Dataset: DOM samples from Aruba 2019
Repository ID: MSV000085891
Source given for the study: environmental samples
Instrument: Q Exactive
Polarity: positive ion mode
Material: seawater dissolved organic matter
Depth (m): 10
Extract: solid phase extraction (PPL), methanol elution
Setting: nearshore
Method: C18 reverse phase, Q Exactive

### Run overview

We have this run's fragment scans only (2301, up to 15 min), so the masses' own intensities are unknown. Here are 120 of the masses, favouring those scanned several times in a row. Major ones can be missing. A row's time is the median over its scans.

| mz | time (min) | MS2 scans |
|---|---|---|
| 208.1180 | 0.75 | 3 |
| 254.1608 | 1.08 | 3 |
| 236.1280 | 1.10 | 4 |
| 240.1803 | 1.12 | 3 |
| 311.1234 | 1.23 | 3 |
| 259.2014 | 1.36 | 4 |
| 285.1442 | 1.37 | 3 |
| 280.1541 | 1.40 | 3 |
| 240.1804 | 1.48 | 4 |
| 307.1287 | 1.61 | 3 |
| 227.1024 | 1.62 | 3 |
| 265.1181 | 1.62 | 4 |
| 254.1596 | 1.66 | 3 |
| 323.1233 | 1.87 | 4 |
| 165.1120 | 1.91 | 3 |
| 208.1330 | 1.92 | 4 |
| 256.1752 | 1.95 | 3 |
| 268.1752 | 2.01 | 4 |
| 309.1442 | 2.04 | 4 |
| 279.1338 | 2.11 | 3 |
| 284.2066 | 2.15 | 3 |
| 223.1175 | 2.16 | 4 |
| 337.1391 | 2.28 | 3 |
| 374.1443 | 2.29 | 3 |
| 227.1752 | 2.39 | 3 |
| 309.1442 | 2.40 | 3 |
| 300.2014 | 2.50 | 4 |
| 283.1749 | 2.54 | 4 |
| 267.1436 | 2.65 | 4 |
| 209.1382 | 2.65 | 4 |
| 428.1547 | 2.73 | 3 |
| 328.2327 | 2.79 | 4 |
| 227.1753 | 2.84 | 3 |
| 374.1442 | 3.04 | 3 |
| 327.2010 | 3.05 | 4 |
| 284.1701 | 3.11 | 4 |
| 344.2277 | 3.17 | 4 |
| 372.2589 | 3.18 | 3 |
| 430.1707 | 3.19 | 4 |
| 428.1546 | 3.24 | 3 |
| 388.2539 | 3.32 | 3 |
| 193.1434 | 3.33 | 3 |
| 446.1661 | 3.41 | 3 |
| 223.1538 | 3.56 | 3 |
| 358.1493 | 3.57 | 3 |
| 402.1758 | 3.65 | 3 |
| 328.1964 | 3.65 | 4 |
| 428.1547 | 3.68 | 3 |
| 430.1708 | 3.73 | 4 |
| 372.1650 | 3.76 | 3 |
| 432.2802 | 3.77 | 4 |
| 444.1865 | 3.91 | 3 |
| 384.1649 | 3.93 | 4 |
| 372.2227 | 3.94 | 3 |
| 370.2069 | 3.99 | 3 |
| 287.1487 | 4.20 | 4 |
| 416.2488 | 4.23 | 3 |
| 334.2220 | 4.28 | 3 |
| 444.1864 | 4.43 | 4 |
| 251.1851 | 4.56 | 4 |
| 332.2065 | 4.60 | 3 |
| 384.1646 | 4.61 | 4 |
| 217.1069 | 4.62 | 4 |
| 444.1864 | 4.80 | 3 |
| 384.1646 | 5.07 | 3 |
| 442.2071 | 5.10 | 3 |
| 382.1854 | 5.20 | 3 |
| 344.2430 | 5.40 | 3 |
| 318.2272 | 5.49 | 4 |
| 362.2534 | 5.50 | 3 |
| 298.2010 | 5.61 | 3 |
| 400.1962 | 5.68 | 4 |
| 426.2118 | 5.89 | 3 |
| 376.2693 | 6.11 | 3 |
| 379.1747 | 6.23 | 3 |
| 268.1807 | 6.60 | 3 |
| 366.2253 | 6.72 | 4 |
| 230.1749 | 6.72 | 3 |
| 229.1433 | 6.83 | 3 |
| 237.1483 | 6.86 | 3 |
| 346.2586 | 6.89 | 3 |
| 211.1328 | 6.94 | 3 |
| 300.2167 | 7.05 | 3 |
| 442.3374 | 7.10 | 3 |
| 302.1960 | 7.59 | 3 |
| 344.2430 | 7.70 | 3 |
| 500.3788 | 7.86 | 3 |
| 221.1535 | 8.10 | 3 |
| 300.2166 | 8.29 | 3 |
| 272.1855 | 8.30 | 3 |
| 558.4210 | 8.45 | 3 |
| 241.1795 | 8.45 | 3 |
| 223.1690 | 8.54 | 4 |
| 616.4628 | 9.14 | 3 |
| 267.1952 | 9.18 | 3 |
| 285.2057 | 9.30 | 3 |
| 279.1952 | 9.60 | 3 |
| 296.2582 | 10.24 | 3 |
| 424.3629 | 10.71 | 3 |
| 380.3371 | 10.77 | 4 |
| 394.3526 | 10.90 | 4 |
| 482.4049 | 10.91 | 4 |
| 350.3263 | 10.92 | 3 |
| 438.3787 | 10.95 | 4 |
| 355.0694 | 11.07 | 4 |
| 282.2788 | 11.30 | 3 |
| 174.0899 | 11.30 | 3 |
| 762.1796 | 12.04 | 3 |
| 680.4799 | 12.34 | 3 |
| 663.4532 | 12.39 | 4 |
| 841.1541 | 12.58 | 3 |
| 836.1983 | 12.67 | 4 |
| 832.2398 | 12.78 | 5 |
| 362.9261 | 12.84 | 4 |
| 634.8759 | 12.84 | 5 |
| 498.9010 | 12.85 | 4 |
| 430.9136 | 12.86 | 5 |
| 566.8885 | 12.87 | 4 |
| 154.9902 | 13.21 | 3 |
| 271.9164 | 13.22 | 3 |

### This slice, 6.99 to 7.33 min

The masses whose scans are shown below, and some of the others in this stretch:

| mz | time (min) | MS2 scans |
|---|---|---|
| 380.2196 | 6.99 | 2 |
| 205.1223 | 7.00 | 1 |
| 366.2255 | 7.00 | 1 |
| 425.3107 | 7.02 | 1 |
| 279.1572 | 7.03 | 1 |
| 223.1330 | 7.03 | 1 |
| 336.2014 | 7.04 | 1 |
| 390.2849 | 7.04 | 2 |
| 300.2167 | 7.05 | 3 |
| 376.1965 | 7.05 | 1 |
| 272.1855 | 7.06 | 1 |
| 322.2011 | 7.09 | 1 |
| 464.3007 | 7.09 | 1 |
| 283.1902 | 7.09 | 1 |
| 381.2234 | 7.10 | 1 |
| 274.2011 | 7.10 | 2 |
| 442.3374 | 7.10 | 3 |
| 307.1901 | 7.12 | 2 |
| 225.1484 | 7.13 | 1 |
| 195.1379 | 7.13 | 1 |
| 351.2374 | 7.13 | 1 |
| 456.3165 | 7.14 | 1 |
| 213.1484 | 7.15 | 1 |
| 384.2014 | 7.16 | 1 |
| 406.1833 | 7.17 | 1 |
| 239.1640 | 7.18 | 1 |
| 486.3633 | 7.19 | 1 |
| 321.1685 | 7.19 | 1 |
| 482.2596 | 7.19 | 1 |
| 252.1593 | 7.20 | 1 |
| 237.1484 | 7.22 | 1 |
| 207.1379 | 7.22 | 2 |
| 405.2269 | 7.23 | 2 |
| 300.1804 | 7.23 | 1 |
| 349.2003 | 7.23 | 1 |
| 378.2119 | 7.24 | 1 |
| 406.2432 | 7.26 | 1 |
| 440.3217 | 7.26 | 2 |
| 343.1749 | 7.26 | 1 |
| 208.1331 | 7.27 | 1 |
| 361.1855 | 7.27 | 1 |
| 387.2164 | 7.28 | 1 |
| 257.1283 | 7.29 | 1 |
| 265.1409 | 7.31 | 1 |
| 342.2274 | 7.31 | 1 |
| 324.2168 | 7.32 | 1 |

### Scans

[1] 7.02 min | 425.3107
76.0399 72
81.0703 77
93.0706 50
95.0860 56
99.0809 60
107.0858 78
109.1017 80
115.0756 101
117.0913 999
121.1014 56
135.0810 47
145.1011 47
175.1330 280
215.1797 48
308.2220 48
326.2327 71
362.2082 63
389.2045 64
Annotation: [M+H]+ of C21H44O8; probably PPG (7), CC(O)COC(C)COC(C)COC(C)COC(C)COC(C)COC(C)CO or a near isomer. Confidence 0.79. Likely class: Organooxygen compounds.
Possible structures for C21H44O8 [M+H]+ (probability):
- PPG (7), CC(O)COC(C)COC(C)COC(C)COC(C)COC(C)COC(C)CO, p=0.29
- CC(O)COCC(C)OCC(C)OCC(C)OCC(C)OCC(C)OCC(C)O, p=0.05
- OCCCOCCCOCCCOCCCOCCCOCCCOCCCO, p=0.04
- something else, p=0.62
Annotated peaks:
- 81.0703 = C6H9+
- 93.0706 = C7H9+
- 95.0860 = C7H11+
- 99.0809 = C6H11O+
- 107.0858 = C8H11+
- 109.1017 = C8H13+
- 115.0756 = C6H11O2+
- 117.0913 = C6H13O2+
- 121.1014 = C9H13+
- 135.0810 = C9H11O+
- 145.1011 = C11H13+
- 175.1330 = C9H19O3+
- 215.1797 = C16H23+

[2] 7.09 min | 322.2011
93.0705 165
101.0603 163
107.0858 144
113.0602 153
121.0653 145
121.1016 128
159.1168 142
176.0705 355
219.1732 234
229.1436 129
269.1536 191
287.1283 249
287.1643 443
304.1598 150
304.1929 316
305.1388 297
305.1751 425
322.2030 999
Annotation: The ion is C18H28NO4+. Confidence 1.00.
Annotated peaks:
- 93.0705 = C7H9+
- 101.0603 = C5H9O2+
- 107.0858 = C8H11+
- 113.0602 = C6H9O2+
- 121.0653 = C8H9O+
- 121.1016 = C9H13+
- 159.1168 = C12H15+
- 176.0705 = C10H10NO2+
- 229.1436 = C12H21O4+ (C6H7N lost)
- 269.1536 = C18H21O2+ (2 H2O + NH3 lost)
- 287.1643 = C18H23O3+ (H2O + NH3 lost)
- 305.1751 = C18H25O4+ (NH3 lost)
- 322.2030 = C18H28NO4+ (precursor)

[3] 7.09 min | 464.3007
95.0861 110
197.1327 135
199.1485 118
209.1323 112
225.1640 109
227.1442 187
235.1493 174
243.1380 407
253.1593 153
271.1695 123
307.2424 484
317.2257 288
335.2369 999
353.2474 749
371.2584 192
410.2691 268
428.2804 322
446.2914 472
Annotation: Level 3: related to the [M+H]+ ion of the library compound, CC(CCC(=O)OCCN)C1CCC2C3C(O)CC4CC(O)CCC4(C)C3CC(=O)C12C, with +O -H2 (+13.9793 Da). Likely C26H41NO6, observed as [M+H]+. Likely change: CH2 oxidized to a carbonyl. The link is tentative.
Annotated peaks:
- 95.0861 = C7H11+
- 197.1327 = C15H17+
- 199.1485 = C15H19+
- 225.1640 = C17H21+
- 227.1442 = C16H19O+
- 243.1380 = C16H19O2+
- 253.1593 = C18H21O+
- 271.1695 = C18H23O2+
- 307.2424 = C23H31+
- 335.2369 = C24H31O+
- 353.2474 = C24H33O2+
- 371.2584 = C24H35O3+ (C2H7NO3 lost)
- 410.2691 = C26H36NO3+ (3 H2O lost)
- 428.2804 = C26H38NO4+ (2 H2O lost)
- 446.2914 = C26H40NO5+ (H2O lost)

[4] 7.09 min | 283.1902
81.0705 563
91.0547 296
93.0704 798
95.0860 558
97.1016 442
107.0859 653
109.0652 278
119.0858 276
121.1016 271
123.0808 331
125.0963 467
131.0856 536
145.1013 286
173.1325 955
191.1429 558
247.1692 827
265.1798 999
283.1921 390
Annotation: The ion is C16H27O4+. Confidence 1.00.
Annotated peaks:
- 81.0705 = C6H9+
- 91.0547 = C7H7+
- 93.0704 = C7H9+
- 95.0860 = C7H11+
- 97.1016 = C7H13+
- 107.0859 = C8H11+
- 109.0652 = C7H9O+
- 119.0858 = C9H11+
- 121.1016 = C9H13+
- 123.0808 = C8H11O+
- 125.0963 = C8H13O+
- 131.0856 = C10H11+
- 145.1013 = C11H13+
- 173.1325 = C13H17+
- 191.1429 = C13H19O+ (C3H8O3 lost)
- 247.1692 = C16H23O2+ (2 H2O lost)
- 265.1798 = C16H25O3+ (H2O lost)
- 283.1921 = C16H27O4+ (precursor)

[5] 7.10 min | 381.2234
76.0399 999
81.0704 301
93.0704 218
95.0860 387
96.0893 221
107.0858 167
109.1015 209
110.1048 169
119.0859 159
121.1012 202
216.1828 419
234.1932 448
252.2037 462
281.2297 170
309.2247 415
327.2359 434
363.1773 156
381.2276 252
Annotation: Small ions: 121.1012 C9H13+, 119.0859 C9H11+, 109.1015 C8H13+, 107.0858 C8H11+, 95.0860 C7H11+, 93.0704 C7H9+, 81.0704 C6H9+. No confident formula. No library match.

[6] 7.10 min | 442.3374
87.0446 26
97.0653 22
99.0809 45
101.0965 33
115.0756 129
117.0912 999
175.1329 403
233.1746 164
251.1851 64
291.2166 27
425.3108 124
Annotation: Elutes with scan 1, and the two masses fit one molecule, C21H44O8, as [M+H]+ there and [M+NH4]+ here. [M+NH4]+ of C21H44O8, probably PPG (7), CC(O)COC(C)COC(C)COC(C)COC(C)COC(C)COC(C)CO. Confidence 0.76. Likely class: Organooxygen compounds.
Possible structures for C21H44O8 [M+NH4]+ (probability):
- PPG (7), CC(O)COC(C)COC(C)COC(C)COC(C)COC(C)COC(C)CO, p=0.76
- CC(O)COCC(C)OCC(C)OCC(C)OCC(C)OCC(C)OCC(C)O, p=0.04
- something else, p=0.20
Annotated peaks:
- 99.0809 = C6H11O+
- 115.0756 = C6H11O2+
- 117.0912 = C6H13O2+
- 175.1329 = C9H19O3+
- 233.1746 = C12H25O4+
- 251.1851 = C12H27O5+
- 425.3108 = C21H45O8+ (NH3 lost)

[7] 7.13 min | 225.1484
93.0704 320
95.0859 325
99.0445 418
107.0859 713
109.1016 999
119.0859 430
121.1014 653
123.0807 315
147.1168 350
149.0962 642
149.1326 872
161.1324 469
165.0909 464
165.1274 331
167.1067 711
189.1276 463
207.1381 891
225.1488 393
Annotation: Ion C13H21O3+, likely [M+H]+ of C13H20O3; structure open. Confidence 0.88.
Annotated peaks:
- 93.0704 = C7H9+
- 95.0859 = C7H11+
- 99.0445 = C5H7O2+
- 107.0859 = C8H11+
- 109.1016 = C8H13+
- 119.0859 = C9H11+
- 121.1014 = C9H13+
- 123.0807 = C8H11O+
- 147.1168 = C11H15+ (C2H6O3 lost)
- 149.0962 = C10H13O+ (C3H8O2 lost)
- 149.1326 = C11H17+ (C2H4O3 lost)
- 161.1324 = C12H17+ (CH2O2 + H2O lost)
- 165.0909 = C10H13O2+ (C3H8O lost)
- 165.1274 = C11H17O+ (C2H4O2 lost)
- 167.1067 = C10H15O2+ (C3H6O lost)
- 189.1276 = C13H17O+ (2 H2O lost)
- 207.1381 = C13H19O2+ (H2O lost)
- 225.1488 = C13H21O3+ (precursor)

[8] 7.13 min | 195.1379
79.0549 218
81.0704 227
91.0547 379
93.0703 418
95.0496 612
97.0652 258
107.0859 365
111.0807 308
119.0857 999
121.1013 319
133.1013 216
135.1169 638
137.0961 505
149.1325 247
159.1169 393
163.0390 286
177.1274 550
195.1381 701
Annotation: The ion is C12H19O2+. Confidence 1.00.
Annotated peaks:
- 79.0549 = C6H7+
- 81.0704 = C6H9+
- 91.0547 = C7H7+
- 93.0703 = C7H9+
- 95.0496 = C6H7O+
- 97.0652 = C6H9O+ (C6H10O lost)
- 107.0859 = C8H11+ (C4H8O2 lost)
- 111.0807 = C7H11O+ (C5H8O lost)
- 119.0857 = C9H11+ (C3H8O2 lost)
- 121.1013 = C9H13+ (C3H6O2 lost)
- 133.1013 = C10H13+ (C2H6O2 lost)
- 135.1169 = C10H15+ (C2H4O2 lost)
- 137.0961 = C9H13O+ (C3H6O lost)
- 149.1325 = C11H17+ (CH2O2 lost)
- 159.1169 = C12H15+ (2 H2O lost)
- 177.1274 = C12H17O+ (H2O lost)
- 195.1381 = C12H19O2+ (precursor)

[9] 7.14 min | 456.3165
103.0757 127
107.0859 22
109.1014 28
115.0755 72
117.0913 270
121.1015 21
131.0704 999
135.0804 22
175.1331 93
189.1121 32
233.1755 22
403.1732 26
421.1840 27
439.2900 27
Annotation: Ion C21H46NO9+, likely [M+NH4]+ of C21H42O9; structure open. Confidence 0.96. Likely class: Organooxygen compounds.
Possible structures for C21H42O9 [M+NH4]+ (probability):
- CC(O)COC(C)COC(C)COC(C)COC(C)COC(C)COC(C)C(=O)O (in silico), p=0.19
- CC(O)COC(C)COC(C)COC(C)COC(C)COC(C)COCCC(=O)O, p=0.08
- something else, p=0.73
Annotated peaks:
- 103.0757 = C5H11O2+
- 115.0755 = C6H11O2+
- 117.0913 = C6H13O2+
- 131.0704 = C6H11O3+
- 175.1331 = C9H19O3+

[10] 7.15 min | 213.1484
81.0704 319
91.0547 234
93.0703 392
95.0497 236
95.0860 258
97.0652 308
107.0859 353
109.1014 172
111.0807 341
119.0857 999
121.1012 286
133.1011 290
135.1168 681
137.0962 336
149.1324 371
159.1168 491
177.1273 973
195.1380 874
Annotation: The ion is C12H21O3+. Confidence 1.00.
Annotated peaks:
- 81.0704 = C6H9+
- 91.0547 = C7H7+
- 93.0703 = C7H9+
- 95.0497 = C6H7O+
- 95.0860 = C7H11+
- 97.0652 = C6H9O+
- 107.0859 = C8H11+
- 109.1014 = C8H13+
- 111.0807 = C7H11O+
- 119.0857 = C9H11+
- 121.1012 = C9H13+ (C3H8O3 lost)
- 133.1011 = C10H13+
- 135.1168 = C10H15+ (C2H6O3 lost)
- 137.0962 = C9H13O+ (C3H8O2 lost)
- 149.1324 = C11H17+ (CH2O2 + H2O lost)
- 159.1168 = C12H15+ (3 H2O lost)
- 177.1273 = C12H17O+ (2 H2O lost)
- 195.1380 = C12H19O2+ (H2O lost)

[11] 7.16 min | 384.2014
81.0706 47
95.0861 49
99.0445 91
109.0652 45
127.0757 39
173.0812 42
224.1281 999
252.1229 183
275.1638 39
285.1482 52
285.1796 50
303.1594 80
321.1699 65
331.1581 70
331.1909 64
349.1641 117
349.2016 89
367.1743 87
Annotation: The ion is C19H30NO7+. Confidence 1.00.
Annotated peaks:
- 81.0706 = C6H9+
- 95.0861 = C7H11+
- 99.0445 = C5H7O2+
- 109.0652 = C7H9O+
- 173.0812 = C8H13O4+
- 224.1281 = C12H18NO3+
- 252.1229 = C13H18NO4+
- 285.1482 = C18H21O3+
- 303.1594 = C18H23O4+
- 321.1699 = C18H25O5+ (CH5NO2 lost)

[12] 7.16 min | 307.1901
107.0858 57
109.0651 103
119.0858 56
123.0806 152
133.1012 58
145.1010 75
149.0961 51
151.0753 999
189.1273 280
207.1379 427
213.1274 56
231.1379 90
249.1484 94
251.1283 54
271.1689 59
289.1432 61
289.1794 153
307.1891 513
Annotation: The ion is C18H27O4+. Confidence 1.00.
Annotated peaks:
- 107.0858 = C8H11+
- 109.0651 = C7H9O+
- 119.0858 = C9H11+
- 123.0806 = C8H11O+
- 133.1012 = C10H13+
- 145.1010 = C11H13+
- 149.0961 = C10H13O+
- 151.0753 = C9H11O2+
- 189.1273 = C13H17O+
- 207.1379 = C13H19O2+
- 213.1274 = C15H17O+
- 231.1379 = C15H19O2+ (C3H8O2 lost)
- 249.1484 = C15H21O3+ (C3H6O lost)
- 251.1283 = C14H19O4+ (C4H8 lost)
- 271.1689 = C18H23O2+ (2 H2O lost)
- 289.1794 = C18H25O3+ (H2O lost)
- 307.1891 = C18H27O4+ (precursor)

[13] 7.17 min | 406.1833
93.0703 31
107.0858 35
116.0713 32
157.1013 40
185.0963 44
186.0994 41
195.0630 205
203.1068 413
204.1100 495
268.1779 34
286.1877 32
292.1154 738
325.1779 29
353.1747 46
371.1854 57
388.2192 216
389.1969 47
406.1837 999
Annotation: The ion is C19H29NNaO7+. Another ion of the same compound would help confirm this. Confidence 0.98.
Annotated peaks:
- 93.0703 = C7H9+
- 107.0858 = C8H11+
- 116.0713 = C5H10NO2+
- 157.1013 = C12H13+
- 185.0963 = C13H13O+
- 195.0630 = C8H12NaO4+
- 203.1068 = C13H15O2+
- 292.1154 = C13H19NNaO5+
- 406.1837 = C19H29NNaO7+ (precursor)

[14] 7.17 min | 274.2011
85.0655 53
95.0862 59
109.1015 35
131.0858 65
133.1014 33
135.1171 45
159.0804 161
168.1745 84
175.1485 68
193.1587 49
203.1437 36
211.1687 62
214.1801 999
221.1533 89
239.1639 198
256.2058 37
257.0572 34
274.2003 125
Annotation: The ion is C14H28NO4+. Confidence 0.94.
Annotated peaks:
- 85.0655 = C5H9O+
- 95.0862 = C7H11+
- 131.0858 = C10H11+
- 135.1171 = C10H15+
- 168.1745 = C11H22N+
- 175.1485 = C13H19+
- 193.1587 = C13H21O+
- 211.1687 = C13H23O2+ (CH5NO2 lost)
- 214.1801 = C12H24NO2+ (C2H4O2 lost)
- 221.1533 = C14H21O2+ (2 H2O + NH3 lost)
- 239.1639 = C14H23O3+ (H2O + NH3 lost)
- 274.2003 = C14H28NO4+ (precursor)

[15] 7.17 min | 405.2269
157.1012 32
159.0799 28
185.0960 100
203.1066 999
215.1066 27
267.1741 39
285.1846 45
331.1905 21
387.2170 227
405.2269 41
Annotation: The ion is C23H33O6+. Confidence 1.00.
Annotated peaks:
- 185.0960 = C13H13O+
- 203.1066 = C13H15O2+
- 285.1846 = C19H25O2+
- 387.2170 = C23H31O5+ (H2O lost)
- 405.2269 = C23H33O6+ (precursor)

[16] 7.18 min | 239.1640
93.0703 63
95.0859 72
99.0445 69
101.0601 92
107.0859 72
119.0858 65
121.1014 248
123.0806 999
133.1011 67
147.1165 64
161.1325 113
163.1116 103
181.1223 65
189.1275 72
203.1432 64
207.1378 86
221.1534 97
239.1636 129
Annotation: The ion is C14H23O3+. Confidence 0.97.
Annotated peaks:
- 93.0703 = C7H9+
- 95.0859 = C7H11+
- 99.0445 = C5H7O2+
- 101.0601 = C5H9O2+
- 107.0859 = C8H11+
- 119.0858 = C9H11+
- 121.1014 = C9H13+
- 123.0806 = C8H11O+
- 133.1011 = C10H13+
- 147.1165 = C11H15+ (C3H8O3 lost)
- 161.1325 = C12H17+ (C2H6O3 lost)
- 163.1116 = C11H15O+ (C3H8O2 lost)
- 181.1223 = C11H17O2+ (C3H6O lost)
- 189.1275 = C13H17O+
- 203.1432 = C14H19O+ (2 H2O lost)
- 207.1378 = C13H19O2+ (CH4O lost)
- 221.1534 = C14H21O2+ (H2O lost)
- 239.1636 = C14H23O3+ (precursor)

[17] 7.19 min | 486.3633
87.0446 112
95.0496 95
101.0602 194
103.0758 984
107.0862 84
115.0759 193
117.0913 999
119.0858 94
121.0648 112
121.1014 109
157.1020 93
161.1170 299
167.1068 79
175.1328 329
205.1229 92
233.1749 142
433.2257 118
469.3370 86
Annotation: Ion C23H52NO9+, likely [M+NH4]+ of C23H48O9; structure open. Confidence 0.95.
Possible structures for C23H48O9 [M+NH4]+ (probability):
- CC(O)COC(C)COC(C)COC(C)COC(C)COC(C)COC(C)COCCO (in silico), p=0.06
- CC(CO)OCC(C)OCC(C)OCC(C)OCC(C)OCC(C)OCC(C)OCCO (in silico), p=0.05
- something else, p=0.89
Annotated peaks:
- 87.0446 = C4H7O2+
- 95.0496 = C6H7O+
- 101.0602 = C5H9O2+
- 103.0758 = C5H11O2+
- 107.0862 = C8H11+
- 115.0759 = C6H11O2+
- 117.0913 = C6H13O2+
- 119.0858 = C9H11+
- 121.0648 = C8H9O+
- 121.1014 = C9H13+
- 157.1020 = C12H13+
- 161.1170 = C8H17O3+
- 167.1068 = C10H15O2+
- 175.1328 = C9H19O3+
- 205.1229 = C13H17O2+
- 233.1749 = C12H25O4+
- 469.3370 = C23H49O9+ (NH3 lost)

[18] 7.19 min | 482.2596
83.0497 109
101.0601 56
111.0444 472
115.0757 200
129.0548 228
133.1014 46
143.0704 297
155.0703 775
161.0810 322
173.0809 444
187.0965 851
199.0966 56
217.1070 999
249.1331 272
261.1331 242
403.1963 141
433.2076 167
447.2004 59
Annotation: Ion C21H40NO11+, likely [M+NH4]+ of C21H36O11; structure open. Confidence 0.94.
Annotated peaks:
- 83.0497 = C5H7O+
- 101.0601 = C5H9O2+
- 111.0444 = C6H7O2+
- 115.0757 = C6H11O2+
- 129.0548 = C6H9O3+
- 133.1014 = C10H13+
- 143.0704 = C7H11O3+
- 155.0703 = C8H11O3+
- 161.0810 = C7H13O4+
- 173.0809 = C8H13O4+
- 187.0965 = C9H15O4+
- 199.0966 = C10H15O4+
- 217.1070 = C10H17O5+
- 249.1331 = C11H21O6+
- 261.1331 = C12H21O6+
- 403.1963 = C19H31O9+
- 433.2076 = C20H33O10+

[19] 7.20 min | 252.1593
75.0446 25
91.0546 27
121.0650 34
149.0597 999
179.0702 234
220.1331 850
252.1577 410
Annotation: Ion C14H22NO3+, likely [M+H]+ of C14H21NO3; structure open. Confidence 1.00. Likely class: Benzene and substituted derivatives.
Possible structures for C14H21NO3 [M+H]+ (probability):
- CCN(CC)C(=O)c1cccc(C(OC)OC)c1 (in silico), p=0.14
- N,N-diethyl-4-methoxy-3-(methoxymethyl)benzamide, CCN(CC)C(=O)c1ccc(OC)c(COC)c1, p=0.04
- something else, p=0.82
Annotated peaks:
- 149.0597 = C9H9O2+
- 179.0702 = C10H11O3+ (C4H11N lost)
- 220.1331 = C13H18NO2+ (CH4O lost)
- 252.1577 = C14H22NO3+ (precursor)

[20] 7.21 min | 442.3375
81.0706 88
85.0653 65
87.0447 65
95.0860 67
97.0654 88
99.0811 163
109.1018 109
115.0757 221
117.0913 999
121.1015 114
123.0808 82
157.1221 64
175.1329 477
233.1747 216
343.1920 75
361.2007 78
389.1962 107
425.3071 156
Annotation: Comes out with scan 1, and the two masses fit one molecule, C21H44O8, as [M+H]+ there and [M+NH4]+ here. [M+NH4]+ of C21H44O8; probably PPG (7), CC(O)COC(C)COC(C)COC(C)COC(C)COC(C)COC(C)CO or a near isomer. Confidence 0.75. Likely class: Organooxygen compounds.
Possible structures for C21H44O8 [M+NH4]+ (probability):
- PPG (7), CC(O)COC(C)COC(C)COC(C)COC(C)COC(C)COC(C)CO, p=0.24
- CC(O)COCC(C)OCC(C)OCC(C)OCC(C)OCC(C)OCC(C)O, p=0.03
- OCCCOCCCOCCCOCCCOCCCOCCCOCCCO, p=0.03
- something else, p=0.70
Annotated peaks:
- 81.0706 = C6H9+
- 85.0653 = C5H9O+
- 87.0447 = C4H7O2+
- 95.0860 = C7H11+
- 97.0654 = C6H9O+
- 99.0811 = C6H11O+
- 109.1018 = C8H13+
- 115.0757 = C6H11O2+
- 117.0913 = C6H13O2+
- 121.1015 = C9H13+
- 123.0808 = C8H11O+
- 157.1221 = C9H17O2+
- 175.1329 = C9H19O3+
- 233.1747 = C12H25O4+

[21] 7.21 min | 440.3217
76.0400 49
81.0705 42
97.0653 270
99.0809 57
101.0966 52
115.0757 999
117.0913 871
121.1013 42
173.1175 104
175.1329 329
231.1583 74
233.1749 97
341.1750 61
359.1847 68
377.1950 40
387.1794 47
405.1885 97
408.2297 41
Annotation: Ion C21H46NO8+, likely [M+NH4]+ of C21H42O8; structure open. Confidence 0.95. Likely class: Organooxygen compounds.
Annotated peaks:
- 81.0705 = C6H9+
- 97.0653 = C6H9O+
- 99.0809 = C6H11O+
- 101.0966 = C6H13O+
- 115.0757 = C6H11O2+
- 117.0913 = C6H13O2+
- 121.1013 = C9H13+
- 173.1175 = C9H17O3+
- 175.1329 = C9H19O3+
- 233.1749 = C12H25O4+

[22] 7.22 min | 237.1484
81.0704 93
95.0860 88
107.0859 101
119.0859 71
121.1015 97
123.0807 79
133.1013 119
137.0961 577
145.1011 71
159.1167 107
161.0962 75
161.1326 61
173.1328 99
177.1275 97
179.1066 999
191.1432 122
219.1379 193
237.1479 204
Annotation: Ion C14H21O3+, likely [M+H]+ of C14H20O3; structure open. Confidence 0.86.
Possible structures for C14H20O3 [M+H]+ (probability):
- CC(=O)C=C(C)C12OOC(C=C1C)CC2(C)C, p=0.39
- CC(=O)C=C(C)C12OC1(C)C1OC1CC2(C)C, p=0.07
- CC(=O)C=CC12OC1(C)C1(CCC2(C)C)CO1, p=0.05
- something else, p=0.49
Annotated peaks:
- 81.0704 = C6H9+
- 95.0860 = C7H11+
- 107.0859 = C8H11+
- 119.0859 = C9H11+
- 121.1015 = C9H13+
- 123.0807 = C8H11O+
- 133.1013 = C10H13+
- 137.0961 = C9H13O+
- 145.1011 = C11H13+ (C3H8O3 lost)
- 159.1167 = C12H15+ (C2H6O3 lost)
- 161.0962 = C11H13O+ (C3H8O2 lost)
- 161.1326 = C12H17+ (C2H4O3 lost)
- 173.1328 = C13H17+ (CH2O2 + H2O lost)
- 177.1275 = C12H17O+ (C2H4O2 lost)
- 179.1066 = C11H15O2+ (C3H6O lost)
- 191.1432 = C13H19O+ (CH2O2 lost)
- 219.1379 = C14H19O2+ (H2O lost)
- 237.1479 = C14H21O3+ (precursor)

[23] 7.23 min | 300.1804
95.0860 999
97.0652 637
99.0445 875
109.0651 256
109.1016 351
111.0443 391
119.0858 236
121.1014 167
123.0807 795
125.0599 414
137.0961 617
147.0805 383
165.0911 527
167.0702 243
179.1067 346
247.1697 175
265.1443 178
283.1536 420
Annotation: The ion is C15H26NO5+. Confidence 0.97.
Annotated peaks:
- 95.0860 = C7H11+
- 97.0652 = C6H9O+
- 99.0445 = C5H7O2+
- 109.0651 = C7H9O+
- 109.1016 = C8H13+
- 111.0443 = C6H7O2+
- 119.0858 = C9H11+
- 121.1014 = C9H13+
- 123.0807 = C8H11O+
- 125.0599 = C7H9O2+
- 137.0961 = C9H13O+
- 147.0805 = C10H11O+
- 165.0911 = C10H13O2+
- 167.0702 = C9H11O3+
- 179.1067 = C11H15O2+
- 265.1443 = C15H21O4+ (H2O + NH3 lost)
- 283.1536 = C15H23O5+ (NH3 lost)

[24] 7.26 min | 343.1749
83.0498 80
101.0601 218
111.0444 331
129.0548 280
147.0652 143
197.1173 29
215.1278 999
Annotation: The ion is C17H27O7+. Confidence 0.96.
Annotated peaks:
- 83.0498 = C5H7O+
- 101.0601 = C5H9O2+
- 111.0444 = C6H7O2+
- 129.0548 = C6H9O3+
- 147.0652 = C6H11O4+
- 215.1278 = C11H19O4+

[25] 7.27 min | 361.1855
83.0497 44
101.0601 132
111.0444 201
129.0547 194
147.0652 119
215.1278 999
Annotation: The ion is C17H29O8+. Confidence 0.98. Likely class: Carboxylic acids and derivatives.
Annotated peaks:
- 83.0497 = C5H7O+
- 101.0601 = C5H9O2+
- 111.0444 = C6H7O2+
- 129.0547 = C6H9O3+
- 147.0652 = C6H11O4+
- 215.1278 = C11H19O4+

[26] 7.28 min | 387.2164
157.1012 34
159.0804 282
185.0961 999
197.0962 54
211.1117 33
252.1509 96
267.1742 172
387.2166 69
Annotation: The ion is C23H31O5+. Confidence 0.99.
Annotated peaks:
- 159.0804 = C11H11O+
- 185.0961 = C13H13O+
- 197.0962 = C14H13O+
- 267.1742 = C19H23O+
- 387.2166 = C23H31O5+ (precursor)

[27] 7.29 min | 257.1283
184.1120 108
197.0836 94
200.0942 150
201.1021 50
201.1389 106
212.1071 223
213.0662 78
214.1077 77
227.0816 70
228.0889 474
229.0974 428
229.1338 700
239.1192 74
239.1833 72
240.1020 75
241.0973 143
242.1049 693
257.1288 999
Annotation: The ion is C15H17N2O2+. Confidence 1.00.
Annotated peaks:
- 184.1120 = C13H14N+ (C2H3NO2 lost)
- 197.0836 = C13H11NO+•
- 200.0942 = C12H12N2O+•
- 201.1021 = C12H13N2O+ (C3H4O lost)
- 201.1389 = C13H17N2+ (C2O2 lost)
- 212.1071 = C14H14NO+ (CH3NO lost)
- 213.0662 = C12H9N2O2+ (C3H8 lost)
- 227.0816 = C13H11N2O2+ (C2H6 lost)
- 228.0889 = C13H12N2O2+•
- 229.0974 = C13H13N2O2+ (C2H4 lost)
- 229.1338 = C14H17N2O+ (CO lost)
- 239.1192 = C15H15N2O+ (H2O lost)
- 240.1020 = C15H14NO2+ (NH3 lost)
- 241.0973 = C14H13N2O2+ (CH4 lost)
- 242.1049 = C14H14N2O2+•
- 257.1288 = C15H17N2O2+ (precursor)

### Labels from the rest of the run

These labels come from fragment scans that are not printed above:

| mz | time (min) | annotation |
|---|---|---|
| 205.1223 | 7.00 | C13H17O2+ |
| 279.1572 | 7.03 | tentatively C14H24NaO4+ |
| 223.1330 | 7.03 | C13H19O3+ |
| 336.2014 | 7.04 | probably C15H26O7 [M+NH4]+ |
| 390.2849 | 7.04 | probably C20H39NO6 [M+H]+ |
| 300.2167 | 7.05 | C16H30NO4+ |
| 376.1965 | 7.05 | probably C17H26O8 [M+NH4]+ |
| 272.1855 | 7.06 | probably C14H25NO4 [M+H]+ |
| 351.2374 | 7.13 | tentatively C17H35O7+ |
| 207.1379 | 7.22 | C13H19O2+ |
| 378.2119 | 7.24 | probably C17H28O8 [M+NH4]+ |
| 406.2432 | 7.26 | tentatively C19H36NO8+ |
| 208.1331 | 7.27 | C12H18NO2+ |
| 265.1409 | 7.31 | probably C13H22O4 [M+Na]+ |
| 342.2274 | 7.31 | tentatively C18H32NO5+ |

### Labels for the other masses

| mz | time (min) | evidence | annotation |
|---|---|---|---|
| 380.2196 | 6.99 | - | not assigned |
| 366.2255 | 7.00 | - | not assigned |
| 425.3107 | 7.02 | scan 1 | likely PPG (7) or an isomer, C21H44O8 [M+H]+, usually a lab contaminant |
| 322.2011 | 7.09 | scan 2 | C18H28NO4+ |
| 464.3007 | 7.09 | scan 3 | probably C26H41NO6 [M+H]+ |
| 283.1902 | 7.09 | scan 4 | C16H27O4+ |
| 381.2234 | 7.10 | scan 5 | not assigned |
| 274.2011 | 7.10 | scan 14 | C14H28NO4+ |
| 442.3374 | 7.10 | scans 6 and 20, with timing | probably [M+NH4]+ of the molecule that gives 425.3107 (likely PPG (7) or an isomer), usually a lab contaminant |
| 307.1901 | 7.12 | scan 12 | C18H27O4+ |
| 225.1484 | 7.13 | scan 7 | probably C13H20O3 [M+H]+ |
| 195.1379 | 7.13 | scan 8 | C12H19O2+ |
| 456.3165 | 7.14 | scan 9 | probably C21H42O9 [M+NH4]+ |
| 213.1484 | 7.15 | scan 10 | C12H21O3+ |
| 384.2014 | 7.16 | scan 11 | C19H30NO7+ |
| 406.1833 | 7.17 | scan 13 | probably C19H29NNaO7+ |
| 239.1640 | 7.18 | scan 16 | C14H23O3+ |
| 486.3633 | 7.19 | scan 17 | probably C23H48O9 [M+NH4]+ |
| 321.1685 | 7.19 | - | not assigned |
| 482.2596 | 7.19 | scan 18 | probably C21H36O11 [M+NH4]+ |
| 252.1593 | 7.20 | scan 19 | probably C14H21NO3 [M+H]+ |
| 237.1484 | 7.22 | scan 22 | probably C14H20O3 [M+H]+ |
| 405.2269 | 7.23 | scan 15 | C23H33O6+ |
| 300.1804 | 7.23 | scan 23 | C15H26NO5+ |
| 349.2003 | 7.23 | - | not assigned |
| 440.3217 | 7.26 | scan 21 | probably C21H42O8 [M+NH4]+ |
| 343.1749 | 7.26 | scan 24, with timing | probably [M+H-H2O]+ of the molecule that gives 378.2119 (C17H28O8) |
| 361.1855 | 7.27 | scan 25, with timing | probably [M+H]+ of the molecule that gives 378.2119 (C17H28O8) |
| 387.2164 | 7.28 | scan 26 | C23H31O5+ |
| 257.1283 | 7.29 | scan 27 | C15H17N2O2+ |
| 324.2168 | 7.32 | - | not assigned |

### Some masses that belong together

- At 7.02 min, 2 masses probably come from one molecule, likely PPG (7) or an isomer (C21H44O8), usually a lab contaminant: 425.3107 [M+H]+ and 442.3374 [M+NH4]+.
- At 7.24 min, 3 masses probably come from one molecule, C17H28O8: 378.2119 [M+NH4]+, 361.1855 [M+H]+ and 343.1749 [M+H-H2O]+.